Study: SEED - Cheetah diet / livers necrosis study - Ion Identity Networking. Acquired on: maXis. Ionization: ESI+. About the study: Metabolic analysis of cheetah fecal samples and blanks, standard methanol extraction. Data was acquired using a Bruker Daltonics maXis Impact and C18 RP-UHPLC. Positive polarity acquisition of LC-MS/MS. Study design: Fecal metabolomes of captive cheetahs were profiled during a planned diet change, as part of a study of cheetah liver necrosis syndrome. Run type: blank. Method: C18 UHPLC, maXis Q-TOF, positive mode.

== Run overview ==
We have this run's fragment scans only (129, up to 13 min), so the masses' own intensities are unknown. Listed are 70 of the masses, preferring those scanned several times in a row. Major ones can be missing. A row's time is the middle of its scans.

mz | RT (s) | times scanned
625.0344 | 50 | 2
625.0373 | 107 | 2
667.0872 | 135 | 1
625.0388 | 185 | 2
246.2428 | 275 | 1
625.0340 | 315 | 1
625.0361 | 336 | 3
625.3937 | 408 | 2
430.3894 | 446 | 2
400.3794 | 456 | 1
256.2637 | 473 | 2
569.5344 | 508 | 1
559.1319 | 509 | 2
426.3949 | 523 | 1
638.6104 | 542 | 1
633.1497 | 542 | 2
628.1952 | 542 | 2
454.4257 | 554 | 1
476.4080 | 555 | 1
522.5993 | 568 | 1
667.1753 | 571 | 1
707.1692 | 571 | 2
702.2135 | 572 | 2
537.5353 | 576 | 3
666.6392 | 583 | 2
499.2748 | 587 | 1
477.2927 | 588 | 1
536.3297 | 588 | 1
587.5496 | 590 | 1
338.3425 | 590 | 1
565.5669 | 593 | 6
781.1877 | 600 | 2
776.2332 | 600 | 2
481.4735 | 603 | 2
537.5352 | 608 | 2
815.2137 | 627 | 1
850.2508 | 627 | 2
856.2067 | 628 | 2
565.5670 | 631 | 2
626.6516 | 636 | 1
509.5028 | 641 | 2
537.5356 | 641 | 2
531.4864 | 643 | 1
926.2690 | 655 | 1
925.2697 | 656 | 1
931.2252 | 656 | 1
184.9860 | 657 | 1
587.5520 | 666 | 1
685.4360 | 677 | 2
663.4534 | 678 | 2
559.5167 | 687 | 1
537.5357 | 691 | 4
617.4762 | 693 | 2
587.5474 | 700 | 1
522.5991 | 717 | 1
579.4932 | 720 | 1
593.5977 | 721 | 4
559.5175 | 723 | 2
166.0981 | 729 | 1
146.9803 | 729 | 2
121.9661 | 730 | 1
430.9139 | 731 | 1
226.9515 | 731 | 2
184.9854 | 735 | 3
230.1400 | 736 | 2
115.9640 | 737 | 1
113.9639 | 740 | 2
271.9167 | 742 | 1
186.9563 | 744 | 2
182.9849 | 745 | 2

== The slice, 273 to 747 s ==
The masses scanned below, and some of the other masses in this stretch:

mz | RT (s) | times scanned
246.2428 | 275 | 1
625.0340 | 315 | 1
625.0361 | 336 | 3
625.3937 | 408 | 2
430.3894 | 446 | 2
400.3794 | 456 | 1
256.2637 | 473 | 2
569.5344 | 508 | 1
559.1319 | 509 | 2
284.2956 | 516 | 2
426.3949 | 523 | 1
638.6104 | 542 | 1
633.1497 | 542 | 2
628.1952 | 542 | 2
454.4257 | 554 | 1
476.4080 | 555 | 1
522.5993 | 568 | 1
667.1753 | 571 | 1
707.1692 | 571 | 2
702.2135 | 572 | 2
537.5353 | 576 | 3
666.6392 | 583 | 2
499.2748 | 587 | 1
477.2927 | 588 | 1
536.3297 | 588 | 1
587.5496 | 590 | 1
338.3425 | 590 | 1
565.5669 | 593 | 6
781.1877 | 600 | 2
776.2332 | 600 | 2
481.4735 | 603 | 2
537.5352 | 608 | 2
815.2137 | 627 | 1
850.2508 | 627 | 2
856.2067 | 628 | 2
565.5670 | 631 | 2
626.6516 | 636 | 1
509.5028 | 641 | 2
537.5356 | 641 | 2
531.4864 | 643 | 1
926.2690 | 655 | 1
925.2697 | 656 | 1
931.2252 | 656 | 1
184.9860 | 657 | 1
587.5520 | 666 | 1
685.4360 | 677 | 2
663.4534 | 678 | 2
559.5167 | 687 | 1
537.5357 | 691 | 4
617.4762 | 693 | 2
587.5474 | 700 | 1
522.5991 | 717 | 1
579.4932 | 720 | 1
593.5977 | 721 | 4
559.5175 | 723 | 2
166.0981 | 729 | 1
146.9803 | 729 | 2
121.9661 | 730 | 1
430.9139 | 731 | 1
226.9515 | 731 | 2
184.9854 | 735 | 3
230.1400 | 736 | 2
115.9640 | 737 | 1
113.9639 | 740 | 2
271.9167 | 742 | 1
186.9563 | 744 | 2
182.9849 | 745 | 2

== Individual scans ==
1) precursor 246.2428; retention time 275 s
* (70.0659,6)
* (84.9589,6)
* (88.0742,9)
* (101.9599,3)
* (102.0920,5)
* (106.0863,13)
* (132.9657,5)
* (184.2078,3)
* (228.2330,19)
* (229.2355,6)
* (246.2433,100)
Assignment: Ion formula C14H32NO2+; adduct and structure open. This scan alone may not settle the call.
Peak formulas, by exact mass: 70.0659 = C4H8N+; 102.0920 = C5H12NO+; 106.0863 = C4H12NO2+; 228.2330 = C14H30NO+ (H2O lost); 246.2433 = precursor
Candidates for C14H28O2 [M+NH4]+, with the chance of each: Myristic acid, CCCCCCCCCCCCCC(=O)O, p=25%; not listed, p=75%

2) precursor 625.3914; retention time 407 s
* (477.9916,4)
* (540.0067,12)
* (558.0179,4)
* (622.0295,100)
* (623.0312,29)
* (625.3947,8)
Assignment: Ion formula probably C34H57O10+. This spectrum alone may not be enough to confirm it. Much of the strong signal is not assigned to this ion.

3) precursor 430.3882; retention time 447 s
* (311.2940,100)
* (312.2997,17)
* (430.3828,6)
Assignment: Ion formula probably C25H52NO4+.
Peak formulas, by exact mass: 311.2940 = C20H39O2+
Candidates, with the chance of each: bis(2-hydroxyethyl)-methyl-(2-octadecanoyloxyethyl)azanium, CCCCCCCCCCCCCCCCCC(=O)OCC[N+](C)(CCO)CCO as [M]+, p=23%; 2-(2-prop-2-enoxyethoxy)ethyl octadecanoate, C=CCOCCOCCOC(=O)CCCCCCCCCCCCCCCCC as [M+NH4]+, p=7%; not listed, p=70%

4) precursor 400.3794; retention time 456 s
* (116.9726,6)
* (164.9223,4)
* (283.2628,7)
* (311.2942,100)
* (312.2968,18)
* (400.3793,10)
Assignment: Ion formula probably C24H50NO3+.
Peak formulas, by exact mass: 283.2628 = C18H35O2+; 311.2942 = C20H39O2+ (C4H11NO lost); 400.3793 = precursor
Candidates for C24H50NO3 [M]+, with the chance of each: 2-hydroxyethyl-dimethyl-(2-octadecanoyloxyethyl)azanium, CCCCCCCCCCCCCCCCCC(=O)OCC[N+](C)(C)CCO, p=45%; not listed, p=55%

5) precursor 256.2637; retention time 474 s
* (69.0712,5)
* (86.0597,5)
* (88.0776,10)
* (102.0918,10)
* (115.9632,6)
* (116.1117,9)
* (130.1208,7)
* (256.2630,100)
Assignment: Ion C16H34NO+, likely [M+H]+ of C16H33NO; structure open.

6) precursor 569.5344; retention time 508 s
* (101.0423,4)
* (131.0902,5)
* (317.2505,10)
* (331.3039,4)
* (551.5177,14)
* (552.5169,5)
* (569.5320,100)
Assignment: Likely inorganic or metal-containing ion. This scan alone may not settle the call.

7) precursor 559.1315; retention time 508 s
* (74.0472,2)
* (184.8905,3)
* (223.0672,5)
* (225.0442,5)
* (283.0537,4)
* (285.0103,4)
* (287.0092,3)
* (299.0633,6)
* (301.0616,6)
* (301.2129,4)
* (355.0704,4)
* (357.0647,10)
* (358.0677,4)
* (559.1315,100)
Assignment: Likely siloxane background ion. This scan alone may not settle the call.

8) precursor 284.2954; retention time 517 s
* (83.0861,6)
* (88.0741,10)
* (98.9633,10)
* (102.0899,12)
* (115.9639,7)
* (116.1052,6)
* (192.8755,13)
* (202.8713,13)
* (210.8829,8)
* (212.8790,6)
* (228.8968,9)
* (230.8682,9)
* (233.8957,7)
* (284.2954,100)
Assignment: Likely inorganic or metal-containing ion.

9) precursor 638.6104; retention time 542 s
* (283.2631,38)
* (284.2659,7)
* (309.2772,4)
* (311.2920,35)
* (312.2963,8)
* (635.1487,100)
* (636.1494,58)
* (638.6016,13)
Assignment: Ion formula probably C40H80NO4+. This scan alone may not settle the call. Much of the strong signal is not assigned to this ion.

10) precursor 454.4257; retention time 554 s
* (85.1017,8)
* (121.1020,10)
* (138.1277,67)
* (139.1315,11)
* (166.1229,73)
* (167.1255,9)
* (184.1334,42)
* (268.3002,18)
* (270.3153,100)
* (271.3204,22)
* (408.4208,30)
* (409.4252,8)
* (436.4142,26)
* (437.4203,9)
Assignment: [M+H]+ of C28H55NO3; a weak lead is 10-(octadecylamino)-10-oxodecanoic acid, CCCCCCCCCCCCCCCCCCNC(=O)CCCCCCCCC(=O)O or something close to it.
Peak formulas, by exact mass: 85.1017 = C6H13+; 121.1020 = C9H13+; 138.1277 = C9H16N+; 166.1229 = C10H16NO+; 184.1334 = C10H18NO2+; 268.3002 = C18H38N+; 270.3153 = C18H40N+; 408.4208 = C27H54NO+ (CH2O2 lost); 436.4142 = C28H54NO2+ (H2O lost)

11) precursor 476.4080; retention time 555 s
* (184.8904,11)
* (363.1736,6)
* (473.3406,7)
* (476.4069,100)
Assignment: Comes out with scan 10, and the two masses fit one molecule, C28H55NO3, as [M+H]+ there and [M+Na]+ here. That would make the ion C28H55NNaO3+.

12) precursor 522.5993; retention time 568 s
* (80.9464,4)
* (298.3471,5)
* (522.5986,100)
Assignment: Ion formula probably C36H76N+. Class: Organonitrogen compounds.
Peak formulas, by exact mass: 298.3471 = C20H44N+; 522.5986 = precursor
Candidates for C36H76N [M]+, with the chance of each: hexadecyl-dimethyl-octadecylazanium, CCCCCCCCCCCCCCCCCC[N+](C)(C)CCCCCCCCCCCCCCCC, p=17%; diethyl(dihexadecyl)azanium, CCCCCCCCCCCCCCCC[N+](CC)(CC)CCCCCCCCCCCCCCCC, p=4%; not listed, p=79%

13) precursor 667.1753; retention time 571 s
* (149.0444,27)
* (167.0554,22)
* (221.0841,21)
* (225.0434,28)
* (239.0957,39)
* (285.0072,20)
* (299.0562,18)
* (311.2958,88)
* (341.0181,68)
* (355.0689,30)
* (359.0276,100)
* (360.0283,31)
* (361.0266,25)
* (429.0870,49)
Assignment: Likely siloxane background ion.

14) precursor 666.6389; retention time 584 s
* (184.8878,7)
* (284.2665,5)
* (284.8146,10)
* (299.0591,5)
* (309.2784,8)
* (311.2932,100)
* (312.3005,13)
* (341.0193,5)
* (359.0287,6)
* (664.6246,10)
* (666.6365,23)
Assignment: Ion formula probably C42H84NO4+.
Peak formulas, by exact mass: 309.2784 = C20H37O2+; 311.2932 = C20H39O2+; 666.6365 = precursor

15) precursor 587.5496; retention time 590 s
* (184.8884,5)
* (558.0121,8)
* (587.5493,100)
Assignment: Ion formula C36H72N2NaO2+; adduct and structure open. This ion alone may not settle the call.

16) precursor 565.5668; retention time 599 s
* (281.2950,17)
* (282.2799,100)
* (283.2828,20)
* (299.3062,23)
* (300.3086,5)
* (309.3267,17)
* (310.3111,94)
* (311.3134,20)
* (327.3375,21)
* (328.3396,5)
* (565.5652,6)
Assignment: [M+H]+ of C36H72N2O2; probably N-[2-(hexadecanoylamino)ethyl]octadecanamide, CCCCCCCCCCCCCCCCCC(=O)NCCNC(=O)CCCCCCCCCCCCCCC or a near isomer. Class: Fatty Acyls.
Peak formulas, by exact mass: 281.2950 = C18H37N2+; 282.2799 = C18H36NO+; 299.3062 = C18H39N2O+; 309.3267 = C20H41N2+; 310.3111 = C20H40NO+; 327.3375 = C20H43N2O+; 565.5652 = precursor

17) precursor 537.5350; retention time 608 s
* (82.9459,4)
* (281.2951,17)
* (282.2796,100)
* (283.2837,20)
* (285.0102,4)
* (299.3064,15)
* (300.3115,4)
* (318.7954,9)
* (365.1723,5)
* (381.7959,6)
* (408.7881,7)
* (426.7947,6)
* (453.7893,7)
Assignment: [M+H]+ of C34H68N2O2; a weak lead is N-[2-(hexadecanoylamino)ethyl]hexadecanamide, CCCCCCCCCCCCCCCC(=O)NCCNC(=O)CCCCCCCCCCCCCCC or something close to it. Class: Fatty Acyls.
Peak formulas, by exact mass: 281.2951 = C18H37N2+; 282.2796 = C18H36NO+; 299.3064 = C18H39N2O+

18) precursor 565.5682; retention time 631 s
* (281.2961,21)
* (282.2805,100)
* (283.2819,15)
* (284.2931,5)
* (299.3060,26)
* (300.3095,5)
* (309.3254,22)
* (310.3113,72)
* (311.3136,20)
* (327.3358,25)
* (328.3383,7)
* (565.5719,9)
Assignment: [M+H]+ of C36H72N2O2; probably N-[2-(hexadecanoylamino)ethyl]octadecanamide, CCCCCCCCCCCCCCCCCC(=O)NCCNC(=O)CCCCCCCCCCCCCCC or a near isomer. Class: Fatty Acyls.
Peak formulas, by exact mass: 281.2961 = C18H37N2+; 282.2805 = C18H36NO+; 299.3060 = C18H39N2O+; 309.3254 = C20H41N2+; 310.3113 = C20H40NO+; 327.3358 = C20H43N2O+; 565.5719 = precursor

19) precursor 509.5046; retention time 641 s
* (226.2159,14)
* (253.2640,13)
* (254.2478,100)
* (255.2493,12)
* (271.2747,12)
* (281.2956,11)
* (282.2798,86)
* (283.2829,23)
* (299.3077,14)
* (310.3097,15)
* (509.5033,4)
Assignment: [M+H]+ of C32H64N2O2; a weak lead is N-[2-(tetradecanoylamino)ethyl]hexadecanamide, CCCCCCCCCCCCCCCC(=O)NCCNC(=O)CCCCCCCCCCCCC or something close to it.
Peak formulas, by exact mass: 226.2159 = C14H28NO+; 253.2640 = C16H33N2+; 254.2478 = C16H32NO+; 271.2747 = C16H35N2O+; 281.2956 = C18H37N2+; 282.2798 = C18H36NO+; 310.3097 = C20H40NO+; 509.5033 = precursor

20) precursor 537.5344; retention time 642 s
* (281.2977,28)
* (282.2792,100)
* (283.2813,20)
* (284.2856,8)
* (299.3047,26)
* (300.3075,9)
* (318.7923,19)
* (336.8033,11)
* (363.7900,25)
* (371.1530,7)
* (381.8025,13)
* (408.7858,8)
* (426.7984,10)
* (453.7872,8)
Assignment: [M+H]+ of C34H68N2O2; a weak lead is N-[2-(hexadecanoylamino)ethyl]hexadecanamide, CCCCCCCCCCCCCCCC(=O)NCCNC(=O)CCCCCCCCCCCCCCC or something close to it. Class: Fatty Acyls.
Peak formulas, by exact mass: 282.2792 = C18H36NO+; 299.3047 = C18H39N2O+

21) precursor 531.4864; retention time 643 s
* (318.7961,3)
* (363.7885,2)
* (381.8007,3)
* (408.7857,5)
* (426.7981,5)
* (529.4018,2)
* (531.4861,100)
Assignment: Comes out with scan 19, and together they fit one molecule, C32H64N2O2, as [M+H]+ there and [M+Na]+ here. That would make the ion C32H64N2NaO2+.

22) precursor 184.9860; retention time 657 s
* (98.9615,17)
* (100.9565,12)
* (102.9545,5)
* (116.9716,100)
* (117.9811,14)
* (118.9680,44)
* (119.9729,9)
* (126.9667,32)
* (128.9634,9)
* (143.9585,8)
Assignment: Likely inorganic or metal-containing ion.

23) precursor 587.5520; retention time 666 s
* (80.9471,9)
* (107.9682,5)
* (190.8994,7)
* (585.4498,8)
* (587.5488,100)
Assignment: Likely inorganic or metal-containing ion.

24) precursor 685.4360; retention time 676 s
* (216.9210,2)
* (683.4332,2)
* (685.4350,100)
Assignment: Ion formula C42H63NaO4P+; adduct and structure open. This ion alone may not settle the call.

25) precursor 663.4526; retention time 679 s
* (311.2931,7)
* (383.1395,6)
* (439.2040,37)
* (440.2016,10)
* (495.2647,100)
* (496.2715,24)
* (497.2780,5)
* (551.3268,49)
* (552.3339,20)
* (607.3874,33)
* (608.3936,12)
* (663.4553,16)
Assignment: C42H63O4P, seen as [M+H]+. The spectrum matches Tris(2,4-di-tert-butylphenyl)phosphate, CC(C)(C)c1ccc(OP(=O)(Oc2ccc(C(C)(C)C)cc2C(C)(C)C)Oc2ccc(C(C)(C)C)cc2C(C)(C)C)c(C(C)(C)C)c1 (MSI level 2). A positional isomer or stereoisomer could give the same spectrum.
Peak formulas, by exact mass: 383.1395 = C22H24O4P+; 439.2040 = C26H32O4P+; 495.2647 = C30H40O4P+; 496.2715 = C30H41O4P+•; 551.3268 = C34H48O4P+; 552.3339 = C34H49O4P+•; 663.4553 = precursor

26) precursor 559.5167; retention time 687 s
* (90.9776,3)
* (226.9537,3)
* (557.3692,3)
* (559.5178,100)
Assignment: Likely inorganic or metal-containing ion. This scan alone may not settle the call.

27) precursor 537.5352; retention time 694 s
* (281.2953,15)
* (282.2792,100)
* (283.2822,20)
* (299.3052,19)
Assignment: [M+H]+ of C34H68N2O2; a weak lead is N-[2-(hexadecanoylamino)ethyl]hexadecanamide, CCCCCCCCCCCCCCCC(=O)NCCNC(=O)CCCCCCCCCCCCCCC or something close to it. Class: Fatty Acyls.
Peak formulas, by exact mass: 281.2953 = C18H37N2+; 282.2792 = C18H36NO+; 299.3052 = C18H39N2O+

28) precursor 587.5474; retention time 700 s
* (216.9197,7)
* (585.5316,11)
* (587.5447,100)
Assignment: Likely inorganic or metal-containing ion. This scan alone may not settle the call.

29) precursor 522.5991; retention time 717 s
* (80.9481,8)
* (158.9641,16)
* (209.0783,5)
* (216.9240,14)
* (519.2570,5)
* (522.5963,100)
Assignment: Likely inorganic or metal-containing ion.

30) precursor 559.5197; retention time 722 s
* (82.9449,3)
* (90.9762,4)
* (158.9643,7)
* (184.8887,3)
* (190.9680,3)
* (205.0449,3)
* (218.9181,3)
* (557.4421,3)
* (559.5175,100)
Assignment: Likely inorganic or metal-containing ion.

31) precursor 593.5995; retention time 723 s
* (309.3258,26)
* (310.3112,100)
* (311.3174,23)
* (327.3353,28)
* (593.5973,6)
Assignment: [M+H]+ of C38H76N2O2; probably CCCCCCCCCCCCCCCCCC(=O)NCCNC(=O)CCCCCCCCCCCCCCCCC or a near isomer. Class: Fatty Acyls.
Peak formulas, by exact mass: 309.3258 = C20H41N2+; 310.3112 = C20H40NO+; 593.5973 = precursor

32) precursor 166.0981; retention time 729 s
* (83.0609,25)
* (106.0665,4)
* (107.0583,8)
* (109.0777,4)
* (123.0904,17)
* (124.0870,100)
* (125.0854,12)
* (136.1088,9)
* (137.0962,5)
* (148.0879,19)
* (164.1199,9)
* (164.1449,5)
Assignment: Ion formula probably C8H12N3O+. This scan alone may not settle the call.
Peak formulas, by exact mass: 83.0609 = C4H7N2+ (C4H5NO lost); 124.0870 = C6H10N3+ (C2H2O lost); 148.0879 = C8H10N3+ (H2O lost)

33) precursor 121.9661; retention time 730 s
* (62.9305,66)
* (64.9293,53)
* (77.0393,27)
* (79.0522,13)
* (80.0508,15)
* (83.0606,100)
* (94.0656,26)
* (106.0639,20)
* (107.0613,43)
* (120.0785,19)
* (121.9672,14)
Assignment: Likely inorganic or metal-containing ion.

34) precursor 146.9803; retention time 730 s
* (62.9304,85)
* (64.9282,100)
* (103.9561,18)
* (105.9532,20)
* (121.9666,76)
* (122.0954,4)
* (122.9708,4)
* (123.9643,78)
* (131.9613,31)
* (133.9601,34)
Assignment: Likely inorganic or metal-containing ion.

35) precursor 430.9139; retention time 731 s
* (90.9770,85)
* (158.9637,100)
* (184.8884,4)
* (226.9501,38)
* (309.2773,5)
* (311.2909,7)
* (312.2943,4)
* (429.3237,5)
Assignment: Likely salt cluster ion.

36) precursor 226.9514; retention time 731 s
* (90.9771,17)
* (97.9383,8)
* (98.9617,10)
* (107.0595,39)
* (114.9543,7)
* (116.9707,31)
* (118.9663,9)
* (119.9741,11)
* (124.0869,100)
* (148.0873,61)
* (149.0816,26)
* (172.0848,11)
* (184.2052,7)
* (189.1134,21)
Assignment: Likely salt cluster ion. This scan alone may not settle the call.

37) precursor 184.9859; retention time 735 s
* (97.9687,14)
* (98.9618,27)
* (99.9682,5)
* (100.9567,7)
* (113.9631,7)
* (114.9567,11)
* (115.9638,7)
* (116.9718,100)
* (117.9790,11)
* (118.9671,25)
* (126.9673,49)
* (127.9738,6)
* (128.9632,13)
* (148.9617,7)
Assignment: Likely inorganic or metal-containing ion.

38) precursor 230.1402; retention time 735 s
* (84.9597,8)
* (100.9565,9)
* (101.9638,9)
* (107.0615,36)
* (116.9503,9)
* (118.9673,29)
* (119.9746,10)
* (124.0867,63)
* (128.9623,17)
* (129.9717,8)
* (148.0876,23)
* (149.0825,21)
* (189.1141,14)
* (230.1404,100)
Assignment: Ion formula probably C12H16N5+. This scan alone may not settle the call.

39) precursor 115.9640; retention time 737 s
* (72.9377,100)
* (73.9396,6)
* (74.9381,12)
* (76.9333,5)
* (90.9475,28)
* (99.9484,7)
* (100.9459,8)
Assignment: Likely inorganic or metal-containing ion.

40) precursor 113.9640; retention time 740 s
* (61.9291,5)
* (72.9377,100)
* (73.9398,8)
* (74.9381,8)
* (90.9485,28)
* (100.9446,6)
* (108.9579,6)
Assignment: Likely inorganic or metal-containing ion.

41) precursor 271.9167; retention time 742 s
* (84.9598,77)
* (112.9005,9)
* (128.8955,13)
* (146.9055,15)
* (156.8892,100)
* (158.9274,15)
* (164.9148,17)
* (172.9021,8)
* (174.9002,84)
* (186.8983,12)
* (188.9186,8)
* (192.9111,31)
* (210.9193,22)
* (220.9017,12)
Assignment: Likely inorganic or metal-containing ion.

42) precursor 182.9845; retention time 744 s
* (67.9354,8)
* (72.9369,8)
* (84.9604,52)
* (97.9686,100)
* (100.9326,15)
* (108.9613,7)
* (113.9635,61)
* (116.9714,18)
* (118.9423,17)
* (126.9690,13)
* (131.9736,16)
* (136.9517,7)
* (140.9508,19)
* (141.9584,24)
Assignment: Likely inorganic or metal-containing ion.

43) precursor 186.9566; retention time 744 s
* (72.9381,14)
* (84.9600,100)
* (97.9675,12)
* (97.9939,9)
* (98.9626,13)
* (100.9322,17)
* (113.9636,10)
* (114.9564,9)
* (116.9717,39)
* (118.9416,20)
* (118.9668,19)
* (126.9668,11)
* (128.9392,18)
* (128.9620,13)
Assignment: Likely inorganic or metal-containing ion.

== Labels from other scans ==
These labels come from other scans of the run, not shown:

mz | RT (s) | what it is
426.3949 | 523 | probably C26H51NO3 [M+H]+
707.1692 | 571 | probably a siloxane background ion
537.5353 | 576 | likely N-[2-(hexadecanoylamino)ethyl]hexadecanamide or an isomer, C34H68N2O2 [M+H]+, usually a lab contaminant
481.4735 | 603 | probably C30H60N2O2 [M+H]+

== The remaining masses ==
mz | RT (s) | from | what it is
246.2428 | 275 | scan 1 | probably C14H32NO2+
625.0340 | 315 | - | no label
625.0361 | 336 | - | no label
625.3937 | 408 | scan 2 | tentatively C34H57O10+ (the spectrum may be mixed)
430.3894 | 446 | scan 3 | tentatively C25H52NO4+
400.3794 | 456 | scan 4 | tentatively C24H50NO3+
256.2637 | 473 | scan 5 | probably C16H33NO [M+H]+
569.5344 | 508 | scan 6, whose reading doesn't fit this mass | no label
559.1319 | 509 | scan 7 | probably a siloxane background ion
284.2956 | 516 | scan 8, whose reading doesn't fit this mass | no label
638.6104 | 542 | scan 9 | tentatively C40H80NO4+ (the spectrum may be mixed)
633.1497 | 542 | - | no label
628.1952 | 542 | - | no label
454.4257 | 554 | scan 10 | tentatively 10-(octadecylamino)-10-oxodecanoic acid or an isomer, C28H55NO3 [M+H]+, usually a lab contaminant
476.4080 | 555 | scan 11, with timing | probably [M+Na]+ of the molecule that gives 454.4257 (tentatively 10-(octadecylamino)-10-oxodecanoic acid or an isomer), usually a lab contaminant
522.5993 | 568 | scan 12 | tentatively C36H76N+
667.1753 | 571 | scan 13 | probably a siloxane background ion
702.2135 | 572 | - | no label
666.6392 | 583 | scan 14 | tentatively C42H84NO4+
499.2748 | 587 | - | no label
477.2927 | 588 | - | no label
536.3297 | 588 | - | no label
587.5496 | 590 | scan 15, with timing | probably [M+Na]+ of the molecule that gives 565.5669 (likely N-[2-(hexadecanoylamino)ethyl]octadecanamide or an isomer), usually a lab contaminant
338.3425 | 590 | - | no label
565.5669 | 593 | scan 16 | likely N-[2-(hexadecanoylamino)ethyl]octadecanamide or an isomer, C36H72N2O2 [M+H]+, usually a lab contaminant
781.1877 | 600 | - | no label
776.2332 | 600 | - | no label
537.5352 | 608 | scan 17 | tentatively N-[2-(hexadecanoylamino)ethyl]hexadecanamide or an isomer, C34H68N2O2 [M+H]+, usually a lab contaminant
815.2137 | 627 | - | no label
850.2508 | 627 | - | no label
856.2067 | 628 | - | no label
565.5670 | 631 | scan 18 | likely N-[2-(hexadecanoylamino)ethyl]octadecanamide or an isomer, C36H72N2O2 [M+H]+, usually a lab contaminant
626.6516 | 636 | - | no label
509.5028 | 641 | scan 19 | tentatively N-[2-(tetradecanoylamino)ethyl]hexadecanamide or an isomer, C32H64N2O2 [M+H]+, usually a lab contaminant
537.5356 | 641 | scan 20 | tentatively N-[2-(hexadecanoylamino)ethyl]hexadecanamide or an isomer, C34H68N2O2 [M+H]+, usually a lab contaminant
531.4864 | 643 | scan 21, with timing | probably [M+Na]+ of the molecule that gives 509.5028 (C32H64N2O2), usually a lab contaminant
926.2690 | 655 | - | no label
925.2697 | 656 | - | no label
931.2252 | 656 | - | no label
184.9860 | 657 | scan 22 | probably an inorganic or metal-containing ion
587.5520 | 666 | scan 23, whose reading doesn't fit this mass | no label
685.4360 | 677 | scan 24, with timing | probably [M+Na]+ of the molecule that gives 663.4534 (putatively Tris(2,4-di-tert-butylphenyl)phosphate), usually a lab contaminant
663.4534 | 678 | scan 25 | putatively Tris(2,4-di-tert-butylphenyl)phosphate, C42H63O4P [M+H]+, usually a lab contaminant
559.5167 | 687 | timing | probably [M+Na]+ of the molecule that gives 537.5357 (tentatively N-[2-(hexadecanoylamino)ethyl]hexadecanamide or an isomer), usually a lab contaminant
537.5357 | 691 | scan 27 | tentatively N-[2-(hexadecanoylamino)ethyl]hexadecanamide or an isomer, C34H68N2O2 [M+H]+, usually a lab contaminant
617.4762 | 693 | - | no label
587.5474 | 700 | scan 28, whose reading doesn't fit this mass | no label
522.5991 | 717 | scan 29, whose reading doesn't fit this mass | no label
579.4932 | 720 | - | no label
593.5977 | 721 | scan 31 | likely CCCCCCCCCCCCCCCCCC(=O)NCCNC(=O)CCCCCCCCCCCCCCCCC or an isomer, C38H76N2O2 [M+H]+, usually a lab contaminant
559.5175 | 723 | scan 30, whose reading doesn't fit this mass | no label
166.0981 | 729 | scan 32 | tentatively C8H12N3O+
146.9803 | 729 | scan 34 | probably an inorganic or metal-containing ion
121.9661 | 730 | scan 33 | probably an inorganic or metal-containing ion
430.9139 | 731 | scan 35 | probably a salt cluster ion
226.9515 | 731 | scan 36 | probably a salt cluster ion
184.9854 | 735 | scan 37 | probably an inorganic or metal-containing ion
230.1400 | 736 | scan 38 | tentatively C12H16N5+
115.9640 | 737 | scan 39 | probably an inorganic or metal-containing ion
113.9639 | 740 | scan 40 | probably an inorganic or metal-containing ion
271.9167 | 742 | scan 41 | probably an inorganic or metal-containing ion
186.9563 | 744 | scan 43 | probably an inorganic or metal-containing ion
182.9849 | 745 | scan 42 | probably an inorganic or metal-containing ion

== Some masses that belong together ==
- At 554 s, 2 masses probably come from one molecule, tentatively 10-(octadecylamino)-10-oxodecanoic acid or an isomer (C28H55NO3), usually a lab contaminant: 454.4257 [M+H]+ and 476.4080 [M+Na]+.
- At 593 s, 2 masses probably come from one molecule, likely N-[2-(hexadecanoylamino)ethyl]octadecanamide or an isomer (C36H72N2O2), usually a lab contaminant: 565.5669 [M+H]+ and 587.5496 [M+Na]+.
- At 641 s, 2 masses probably come from one molecule, tentatively N-[2-(tetradecanoylamino)ethyl]hexadecanamide or an isomer (C32H64N2O2), usually a lab contaminant: 509.5028 [M+H]+ and 531.4864 [M+Na]+.
- At 678 s, 2 masses probably come from one molecule, putatively Tris(2,4-di-tert-butylphenyl)phosphate (C42H63O4P), usually a lab contaminant: 663.4534 [M+H]+ and 685.4360 [M+Na]+.
- At 691 s, 2 masses probably come from one molecule, tentatively N-[2-(hexadecanoylamino)ethyl]hexadecanamide or an isomer (C34H68N2O2), usually a lab contaminant: 537.5357 [M+H]+ and 559.5167 [M+Na]+.